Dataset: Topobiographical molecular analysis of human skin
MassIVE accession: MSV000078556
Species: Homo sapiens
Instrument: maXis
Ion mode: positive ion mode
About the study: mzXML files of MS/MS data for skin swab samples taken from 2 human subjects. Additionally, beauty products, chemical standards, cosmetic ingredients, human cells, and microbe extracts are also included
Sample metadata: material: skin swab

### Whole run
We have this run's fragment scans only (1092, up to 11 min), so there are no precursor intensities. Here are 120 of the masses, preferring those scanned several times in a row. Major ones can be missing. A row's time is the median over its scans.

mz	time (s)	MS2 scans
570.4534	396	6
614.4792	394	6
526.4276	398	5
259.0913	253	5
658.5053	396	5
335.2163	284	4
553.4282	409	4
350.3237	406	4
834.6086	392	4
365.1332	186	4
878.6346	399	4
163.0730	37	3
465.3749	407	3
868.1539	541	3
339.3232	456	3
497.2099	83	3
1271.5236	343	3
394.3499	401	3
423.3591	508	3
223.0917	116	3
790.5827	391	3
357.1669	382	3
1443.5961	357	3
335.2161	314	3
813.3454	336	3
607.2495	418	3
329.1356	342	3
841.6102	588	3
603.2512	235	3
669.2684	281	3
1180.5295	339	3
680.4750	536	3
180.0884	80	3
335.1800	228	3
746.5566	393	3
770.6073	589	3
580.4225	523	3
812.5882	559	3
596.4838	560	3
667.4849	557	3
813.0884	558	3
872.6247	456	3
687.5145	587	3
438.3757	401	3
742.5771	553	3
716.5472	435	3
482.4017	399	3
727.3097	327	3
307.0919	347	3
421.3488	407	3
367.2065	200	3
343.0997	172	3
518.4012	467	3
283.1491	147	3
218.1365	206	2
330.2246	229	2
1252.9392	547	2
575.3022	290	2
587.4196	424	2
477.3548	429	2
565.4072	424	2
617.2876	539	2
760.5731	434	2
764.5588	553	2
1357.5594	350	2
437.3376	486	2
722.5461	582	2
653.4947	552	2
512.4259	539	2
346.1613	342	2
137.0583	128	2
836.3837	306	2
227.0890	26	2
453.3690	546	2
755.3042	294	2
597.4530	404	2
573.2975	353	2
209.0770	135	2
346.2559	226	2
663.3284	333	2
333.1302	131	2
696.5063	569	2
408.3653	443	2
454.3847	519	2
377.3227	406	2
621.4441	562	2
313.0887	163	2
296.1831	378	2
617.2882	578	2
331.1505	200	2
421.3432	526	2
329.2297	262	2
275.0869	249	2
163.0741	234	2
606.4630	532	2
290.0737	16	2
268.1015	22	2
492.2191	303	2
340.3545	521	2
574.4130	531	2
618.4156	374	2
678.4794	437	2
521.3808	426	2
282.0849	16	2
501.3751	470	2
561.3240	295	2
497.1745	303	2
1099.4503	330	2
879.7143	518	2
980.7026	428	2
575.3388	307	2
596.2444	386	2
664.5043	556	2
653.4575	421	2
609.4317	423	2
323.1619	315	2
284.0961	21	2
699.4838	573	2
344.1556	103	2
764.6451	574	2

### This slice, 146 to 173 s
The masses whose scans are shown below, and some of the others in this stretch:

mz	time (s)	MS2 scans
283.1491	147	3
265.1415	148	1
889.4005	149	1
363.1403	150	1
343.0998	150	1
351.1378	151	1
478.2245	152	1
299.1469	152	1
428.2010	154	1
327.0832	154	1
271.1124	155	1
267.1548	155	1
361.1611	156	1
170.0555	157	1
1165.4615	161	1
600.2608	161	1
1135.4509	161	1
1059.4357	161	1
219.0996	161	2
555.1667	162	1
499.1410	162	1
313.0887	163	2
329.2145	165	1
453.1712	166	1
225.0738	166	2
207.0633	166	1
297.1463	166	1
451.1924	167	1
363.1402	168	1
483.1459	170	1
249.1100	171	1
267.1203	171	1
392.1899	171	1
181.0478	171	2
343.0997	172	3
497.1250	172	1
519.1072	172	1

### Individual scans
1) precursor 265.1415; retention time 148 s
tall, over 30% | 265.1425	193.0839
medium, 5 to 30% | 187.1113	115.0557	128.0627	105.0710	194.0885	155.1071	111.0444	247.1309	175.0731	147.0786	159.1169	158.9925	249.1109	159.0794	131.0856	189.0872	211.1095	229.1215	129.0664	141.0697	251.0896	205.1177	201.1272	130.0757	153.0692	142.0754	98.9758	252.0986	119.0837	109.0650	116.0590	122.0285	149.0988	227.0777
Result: Ion formula probably C15H21O4+. This scan alone may not settle the call.
Candidates for C15H20O4 [M+H]+, with the chance of each: Michelenolide, C=C1C(=O)OC2C1CCC1(C)OC1CCC1(C)OC21 0.16; 14-Hydroxy-Parthenolide, C=C1C(=O)OC2C1CCC(CO)=CCCC1(C)OC21 0.05; Ridentin, C=C1CCC2C(=C)C(=O)OC2C=C(C)C(O)CC1O 0.03; something else 0.76
Peaks: 265.1425 = C15H21O4+ precursor; 249.1109 = C14H17O4+; 247.1309 = C15H19O3+; 229.1215 = C15H17O2+; 211.1095 = C15H15O+; 201.1272 = C14H17O+; 193.0839 = C11H13O3+; 187.1113 = C13H15O+; 175.0731 = C11H11O2+; 159.1169 = C12H15+; 159.0794 = C11H11O+; 155.1071 = C9H15O2+; 153.0692 = C12H9+; 147.0786 = C10H11O+; 141.0697 = C11H9+; 131.0856 = C10H11+; 119.0837 = C9H11+; 111.0444 = C6H7O2+; 109.0650 = C7H9O+; 105.0710 = C8H9+

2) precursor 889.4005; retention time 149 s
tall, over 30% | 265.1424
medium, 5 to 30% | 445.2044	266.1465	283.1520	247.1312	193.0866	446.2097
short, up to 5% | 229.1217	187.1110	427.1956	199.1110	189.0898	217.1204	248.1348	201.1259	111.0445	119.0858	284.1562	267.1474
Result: Ion formula probably C42H65O20+.
Peaks: 445.2044 = C21H33O10+; 427.1956 = C21H31O9+; 283.1520 = C15H23O5+; 265.1424 = C15H21O4+; 247.1312 = C15H19O3+; 229.1217 = C15H17O2+; 193.0866 = C11H13O3+; 187.1110 = C13H15O+

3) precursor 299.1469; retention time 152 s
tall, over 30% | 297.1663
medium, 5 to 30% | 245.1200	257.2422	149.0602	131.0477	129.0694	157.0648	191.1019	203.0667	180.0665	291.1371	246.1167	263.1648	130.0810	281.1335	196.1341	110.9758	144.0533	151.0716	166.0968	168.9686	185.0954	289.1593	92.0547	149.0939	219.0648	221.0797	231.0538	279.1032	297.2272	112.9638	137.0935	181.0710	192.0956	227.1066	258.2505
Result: Ion formula probably C15H23O6+. This scan alone may not settle the call. Some main peaks are unassigned, so the spectrum may be mixed.

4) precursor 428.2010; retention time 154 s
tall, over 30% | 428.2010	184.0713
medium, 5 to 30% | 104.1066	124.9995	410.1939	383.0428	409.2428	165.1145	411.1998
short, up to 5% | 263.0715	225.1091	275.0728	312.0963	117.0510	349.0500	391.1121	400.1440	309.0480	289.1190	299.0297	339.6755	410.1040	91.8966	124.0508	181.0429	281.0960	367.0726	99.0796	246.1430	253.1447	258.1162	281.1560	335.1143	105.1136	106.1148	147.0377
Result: Tentatively the lipid LPC 9:1;O2 (C17H34NO9P, [M+H]+). This scan alone may not settle the call.
Peaks: 428.2010 = C17H35NO9P+ precursor; 410.1939 = C17H33NO8P+; 312.0963 = C14H19NO5P+; 253.1447 = C14H21O4+; 225.1091 = C12H17O4+; 184.0713 = C5H15NO4P+; 124.9995 = C2H6O4P+; 104.1066 = C5H14NO+; 99.0796 = C6H11O+

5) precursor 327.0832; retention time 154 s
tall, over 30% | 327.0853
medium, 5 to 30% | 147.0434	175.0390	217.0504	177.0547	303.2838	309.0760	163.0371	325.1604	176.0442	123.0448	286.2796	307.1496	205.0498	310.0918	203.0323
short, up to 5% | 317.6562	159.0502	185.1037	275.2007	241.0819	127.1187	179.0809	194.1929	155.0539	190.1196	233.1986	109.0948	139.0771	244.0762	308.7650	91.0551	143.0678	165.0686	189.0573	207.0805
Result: Ion formula probably C18H15O6+. This scan alone may not settle the call.

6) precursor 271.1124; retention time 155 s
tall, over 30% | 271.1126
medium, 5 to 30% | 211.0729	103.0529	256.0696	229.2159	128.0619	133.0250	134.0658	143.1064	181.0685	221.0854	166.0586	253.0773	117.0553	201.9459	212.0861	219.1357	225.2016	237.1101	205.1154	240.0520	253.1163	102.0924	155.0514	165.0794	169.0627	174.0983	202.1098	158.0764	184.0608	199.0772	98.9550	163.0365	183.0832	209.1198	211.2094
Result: Ion formula probably C11H20NaO6+. This ion alone may not settle the call.

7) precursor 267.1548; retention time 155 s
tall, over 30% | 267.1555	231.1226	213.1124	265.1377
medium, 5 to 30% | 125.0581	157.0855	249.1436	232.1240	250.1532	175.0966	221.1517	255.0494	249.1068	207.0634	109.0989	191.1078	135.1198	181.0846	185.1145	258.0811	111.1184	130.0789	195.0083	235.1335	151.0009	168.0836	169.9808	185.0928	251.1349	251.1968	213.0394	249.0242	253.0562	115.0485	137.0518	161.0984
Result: Ion formula probably C13H24NaO4+. This scan alone may not settle the call.

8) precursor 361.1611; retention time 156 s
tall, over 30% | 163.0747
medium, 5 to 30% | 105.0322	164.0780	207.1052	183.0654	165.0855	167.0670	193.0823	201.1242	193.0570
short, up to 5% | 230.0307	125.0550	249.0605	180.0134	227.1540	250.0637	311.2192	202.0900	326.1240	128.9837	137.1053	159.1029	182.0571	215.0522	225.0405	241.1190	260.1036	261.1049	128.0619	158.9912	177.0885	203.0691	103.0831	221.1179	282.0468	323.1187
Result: Ion formula probably C20H25O6+.
Peaks: 201.1242 = C14H17O+; 183.0654 = C9H11O4+; 163.0747 = C10H11O2+; 105.0322 = C7H5O+

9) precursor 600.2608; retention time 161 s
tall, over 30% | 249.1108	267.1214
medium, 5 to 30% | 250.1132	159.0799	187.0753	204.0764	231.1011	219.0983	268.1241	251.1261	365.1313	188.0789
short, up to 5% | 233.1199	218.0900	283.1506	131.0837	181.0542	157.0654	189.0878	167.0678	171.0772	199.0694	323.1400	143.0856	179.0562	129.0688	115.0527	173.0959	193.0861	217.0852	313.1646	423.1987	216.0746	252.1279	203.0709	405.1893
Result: [M+NH4]+ of C28H38O13; a weak lead is Lyoniresinol 9'-glucoside, COc1cc(C2c3c(cc(OC)c(O)c3OC)CC(CO)C2COC2OC(CO)C(O)C(O)C2O)cc(OC)c1O or something close to it. Class: Lignan glycosides.
Peaks: 283.1506 = C15H23O5+; 267.1214 = C14H19O5+; 251.1261 = C14H19O4+; 249.1108 = C14H17O4+; 231.1011 = C14H15O3+; 219.0983 = C13H15O3+; 187.0753 = C12H11O2+; 159.0799 = C11H11O+; 131.0837 = C10H11+

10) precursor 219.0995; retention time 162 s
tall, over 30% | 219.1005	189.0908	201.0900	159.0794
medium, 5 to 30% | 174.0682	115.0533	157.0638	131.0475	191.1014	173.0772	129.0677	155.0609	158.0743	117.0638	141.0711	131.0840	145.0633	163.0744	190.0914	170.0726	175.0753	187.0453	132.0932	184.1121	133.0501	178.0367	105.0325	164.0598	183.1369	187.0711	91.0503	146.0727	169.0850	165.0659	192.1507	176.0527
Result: Ion formula probably C13H15O3+.
Peaks: 219.1005 = C13H15O3+ precursor; 201.0900 = C13H13O2+; 189.0908 = C12H13O2+; 175.0753 = C11H11O2+; 169.0850 = C9H13O3+; 163.0744 = C10H11O2+; 159.0794 = C11H11O+; 157.0638 = C11H9O+; 145.0633 = C10H9O+; 131.0840 = C10H11+; 131.0475 = C9H7O+; 129.0677 = C10H9+; 115.0533 = C9H7+; 105.0325 = C7H5O+

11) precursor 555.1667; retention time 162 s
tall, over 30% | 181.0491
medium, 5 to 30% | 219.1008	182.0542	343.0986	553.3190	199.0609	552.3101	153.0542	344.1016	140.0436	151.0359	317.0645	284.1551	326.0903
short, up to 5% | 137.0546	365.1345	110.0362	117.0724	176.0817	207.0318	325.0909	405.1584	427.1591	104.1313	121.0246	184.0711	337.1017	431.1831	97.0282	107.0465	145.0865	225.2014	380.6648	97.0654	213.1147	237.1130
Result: Ion formula probably C25H31O14+.
Peaks: 427.1591 = C20H27O10+; 365.1345 = C22H21O5+; 325.0909 = C15H17O8+; 317.0645 = C16H13O7+; 219.1008 = C13H15O3+; 199.0609 = C9H11O5+; 181.0491 = C9H9O4+; 153.0542 = C8H9O3+

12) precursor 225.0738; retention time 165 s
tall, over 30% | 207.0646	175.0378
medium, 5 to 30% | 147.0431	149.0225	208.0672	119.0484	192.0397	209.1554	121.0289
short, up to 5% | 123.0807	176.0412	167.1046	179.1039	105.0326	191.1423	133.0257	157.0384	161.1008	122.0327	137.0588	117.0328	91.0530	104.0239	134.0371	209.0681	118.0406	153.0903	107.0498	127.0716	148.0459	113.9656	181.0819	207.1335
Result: Likely Sinapic acid, COc1cc(C=CC(=O)O)cc(OC)c1O (C11H12O5, [M+H]+). Class: Cinnamic acids and derivatives.
Candidates for C11H12O5 [M+H]+, with the chance of each: Sinapic acid, COc1cc(C=CC(=O)O)cc(OC)c1O 0.89; something else 0.11
Peaks: 207.0646 = C11H11O4+; 175.0378 = C10H7O3+; 149.0225 = C8H5O3+; 147.0431 = C9H7O2+ coumaroyl acylium; 123.0807 = C8H11O+; 121.0289 = C7H5O2+; 119.0484 = C8H7O+

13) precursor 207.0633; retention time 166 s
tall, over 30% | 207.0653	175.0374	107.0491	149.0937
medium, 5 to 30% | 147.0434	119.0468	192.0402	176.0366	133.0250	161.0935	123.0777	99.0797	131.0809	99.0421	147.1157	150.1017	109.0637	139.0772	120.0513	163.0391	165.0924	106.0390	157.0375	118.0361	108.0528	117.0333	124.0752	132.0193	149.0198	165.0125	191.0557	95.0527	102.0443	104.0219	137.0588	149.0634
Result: Comes out with scan 12, and the two masses fit one molecule, C11H12O5, as [M+H]+ there and [M+H-H2O]+ here. So this ion is probably C11H11O4+.
Peaks: 207.0653 = C11H11O4+ precursor; 175.0374 = C10H7O3+; 163.0391 = C9H7O3+; 147.0434 = C9H7O2+; 137.0588 = C8H9O2+; 119.0468 = C8H7O+; 117.0333 = C8H5O+; 109.0637 = C7H9O+; 107.0491 = C7H7O+; 99.0421 = C5H7O2+

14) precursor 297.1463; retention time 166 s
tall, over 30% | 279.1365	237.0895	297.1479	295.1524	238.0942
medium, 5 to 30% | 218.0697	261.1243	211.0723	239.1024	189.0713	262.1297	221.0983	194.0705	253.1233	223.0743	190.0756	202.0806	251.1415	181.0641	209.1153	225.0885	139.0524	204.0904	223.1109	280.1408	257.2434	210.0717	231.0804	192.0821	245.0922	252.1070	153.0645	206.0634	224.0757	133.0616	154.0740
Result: Ion formula probably C19H21O3+. This scan alone may not settle the call.
Peaks: 297.1479 = C19H21O3+ precursor; 279.1365 = C19H19O2+; 261.1243 = C19H17O+; 253.1233 = C17H17O2+; 251.1415 = C18H19O+; 245.0922 = C18H13O+; 237.0895 = C16H13O2+; 231.0804 = C17H11O+; 225.0885 = C15H13O2+; 223.1109 = C16H15O+; 223.0743 = C15H11O2+; 211.0723 = C14H11O2+; 209.1153 = C12H17O3+; 181.0641 = C13H9O+; 139.0524 = C11H7+

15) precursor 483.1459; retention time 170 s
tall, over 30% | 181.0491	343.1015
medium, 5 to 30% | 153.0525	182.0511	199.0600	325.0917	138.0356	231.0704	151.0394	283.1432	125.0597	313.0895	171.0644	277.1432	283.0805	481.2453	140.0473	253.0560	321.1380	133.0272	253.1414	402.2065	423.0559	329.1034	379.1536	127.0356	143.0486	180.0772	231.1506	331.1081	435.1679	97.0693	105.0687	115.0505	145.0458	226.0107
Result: Ion formula probably C22H27O12+. This ion alone may not settle the call.
Peaks: 343.1015 = C15H19O9+; 325.0917 = C15H17O8+; 313.0895 = C14H17O8+; 283.0805 = C13H15O7+; 277.1432 = C16H21O4+; 253.1414 = C14H21O4+; 253.0560 = C8H13O9+; 231.0704 = C6H15O9+; 199.0600 = C9H11O5+; 181.0491 = C9H9O4+; 171.0644 = C8H11O4+; 153.0525 = C8H9O3+; 151.0394 = C8H7O3+; 143.0486 = C10H7O+; 133.0272 = C8H5O2+; 125.0597 = C7H9O2+; 105.0687 = C8H9+

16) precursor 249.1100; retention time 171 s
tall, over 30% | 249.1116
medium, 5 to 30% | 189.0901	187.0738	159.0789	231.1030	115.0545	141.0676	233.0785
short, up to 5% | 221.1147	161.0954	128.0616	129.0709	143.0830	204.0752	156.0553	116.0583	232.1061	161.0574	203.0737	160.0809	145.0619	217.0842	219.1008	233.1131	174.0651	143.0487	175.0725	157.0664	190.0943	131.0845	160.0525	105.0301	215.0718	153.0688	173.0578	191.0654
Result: Ion formula probably C14H17O4+. This scan alone may not settle the call.
Peaks: 249.1116 = C14H17O4+ precursor; 233.0785 = C13H13O4+; 231.1030 = C14H15O3+; 221.1147 = C13H17O3+; 219.1008 = C13H15O3+; 217.0842 = C13H13O3+; 189.0901 = C12H13O2+; 187.0738 = C12H11O2+; 175.0725 = C11H11O2+; 173.0578 = C11H9O2+; 161.0954 = C11H13O+; 161.0574 = C10H9O2+; 159.0789 = C11H11O+; 153.0688 = C12H9+; 143.0830 = C11H11+; 143.0487 = C10H7O+; 141.0676 = C11H9+; 131.0845 = C10H11+; 129.0709 = C10H9+; 115.0545 = C9H7+

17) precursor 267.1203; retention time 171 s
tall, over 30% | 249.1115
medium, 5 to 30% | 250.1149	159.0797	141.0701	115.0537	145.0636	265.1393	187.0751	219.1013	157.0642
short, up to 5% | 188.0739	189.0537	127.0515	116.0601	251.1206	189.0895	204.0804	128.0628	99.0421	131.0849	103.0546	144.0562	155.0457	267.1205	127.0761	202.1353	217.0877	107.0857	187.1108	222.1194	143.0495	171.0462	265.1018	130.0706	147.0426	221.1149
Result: Ion formula probably C14H19O5+. This scan alone may not settle the call.
Peaks: 267.1205 = C14H19O5+ precursor; 249.1115 = C14H17O4+; 219.1013 = C13H15O3+; 189.0537 = C11H9O3+; 187.0751 = C12H11O2+; 159.0797 = C11H11O+; 157.0642 = C11H9O+; 145.0636 = C10H9O+; 141.0701 = C11H9+; 115.0537 = C9H7+

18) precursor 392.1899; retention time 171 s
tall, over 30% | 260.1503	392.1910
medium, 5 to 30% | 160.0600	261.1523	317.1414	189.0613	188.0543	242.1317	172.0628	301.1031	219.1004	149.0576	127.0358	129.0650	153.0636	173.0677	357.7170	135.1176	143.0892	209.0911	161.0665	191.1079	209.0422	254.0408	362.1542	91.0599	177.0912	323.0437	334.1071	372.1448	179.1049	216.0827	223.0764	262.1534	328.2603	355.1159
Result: Ion C18H26N5O5+, likely [M+H]+ of C18H25N5O5; structure open. Class: Purine nucleosides. This scan alone may not settle the call.
Candidates for C18H25N5O5 [M+H]+, with the chance of each: CCCCCC(O)c1cnc2c3ncn(C4OC(CO)C(O)C4O)c3ncn12 (in silico) 0.16; CCCCCC(O)C#Cc1nc(N)c2ncn(C3OC(CO)C(O)C3O)c2n1 0.09; something else 0.75
Peaks: 392.1910 = C18H26N5O5+ precursor; 260.1503 = C13H18N5O+; 223.0764 = C15H11O2+; 219.1004 = C13H15O3+; 209.0911 = C10H13N2O3+; 191.1079 = C12H15O2+; 189.0613 = C5H9N4O4+; 179.1049 = C11H15O2+; 177.0912 = C11H13O2+; 161.0665 = C4H9N4O3+; 135.1176 = C10H15+; 129.0650 = C5H9N2O2+

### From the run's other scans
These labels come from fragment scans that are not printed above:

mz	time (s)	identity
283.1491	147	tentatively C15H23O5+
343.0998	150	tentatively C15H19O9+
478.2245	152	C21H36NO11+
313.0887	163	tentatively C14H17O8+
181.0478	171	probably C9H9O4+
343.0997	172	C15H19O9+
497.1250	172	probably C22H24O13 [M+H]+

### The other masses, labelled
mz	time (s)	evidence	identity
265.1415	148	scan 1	tentatively C15H21O4+
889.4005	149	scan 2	tentatively C42H65O20+
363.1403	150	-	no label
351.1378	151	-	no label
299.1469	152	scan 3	tentatively C15H23O6+ (the spectrum may be mixed)
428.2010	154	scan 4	tentatively LPC 9:1;O2, C17H34NO9P [M+H]+
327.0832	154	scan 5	tentatively C18H15O6+
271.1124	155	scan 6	tentatively C11H20NaO6+
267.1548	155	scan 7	tentatively C13H24NaO4+
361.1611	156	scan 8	tentatively C20H25O6+
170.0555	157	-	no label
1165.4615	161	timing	probably [2M+H]+ of the molecule that gives 600.2608 (tentatively Lyoniresinol 9'-glucoside or an isomer)
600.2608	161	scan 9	tentatively Lyoniresinol 9'-glucoside or an isomer, C28H38O13 [M+NH4]+
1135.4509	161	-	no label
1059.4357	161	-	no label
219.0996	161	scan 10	tentatively C13H15O3+
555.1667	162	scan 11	tentatively C25H31O14+
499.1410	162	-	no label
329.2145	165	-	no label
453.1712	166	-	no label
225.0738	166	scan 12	likely Sinapic acid, C11H12O5 [M+H]+
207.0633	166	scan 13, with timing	probably [M+H-H2O]+ of the molecule that gives 225.0738 (likely Sinapic acid)
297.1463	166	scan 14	tentatively C19H21O3+
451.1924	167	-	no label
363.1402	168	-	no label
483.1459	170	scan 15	tentatively C22H27O12+
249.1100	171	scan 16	tentatively C14H17O4+
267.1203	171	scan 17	tentatively C14H19O5+
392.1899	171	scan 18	probably C18H25N5O5 [M+H]+
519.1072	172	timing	probably [M+Na]+ of the molecule that gives 497.1250 (C22H24O13)

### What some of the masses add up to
- At 161 s, 2 masses probably come from one molecule, tentatively Lyoniresinol 9'-glucoside or an isomer (C28H38O13): 600.2608 [M+NH4]+ and 1165.4615 [2M+H]+.
- At 166 s, 2 masses probably come from one molecule, likely Sinapic acid (C11H12O5): 225.0738 [M+H]+ and 207.0633 [M+H-H2O]+.
- At 172 s, 2 masses probably come from one molecule, C22H24O13: 497.1250 [M+H]+ and 519.1072 [M+Na]+.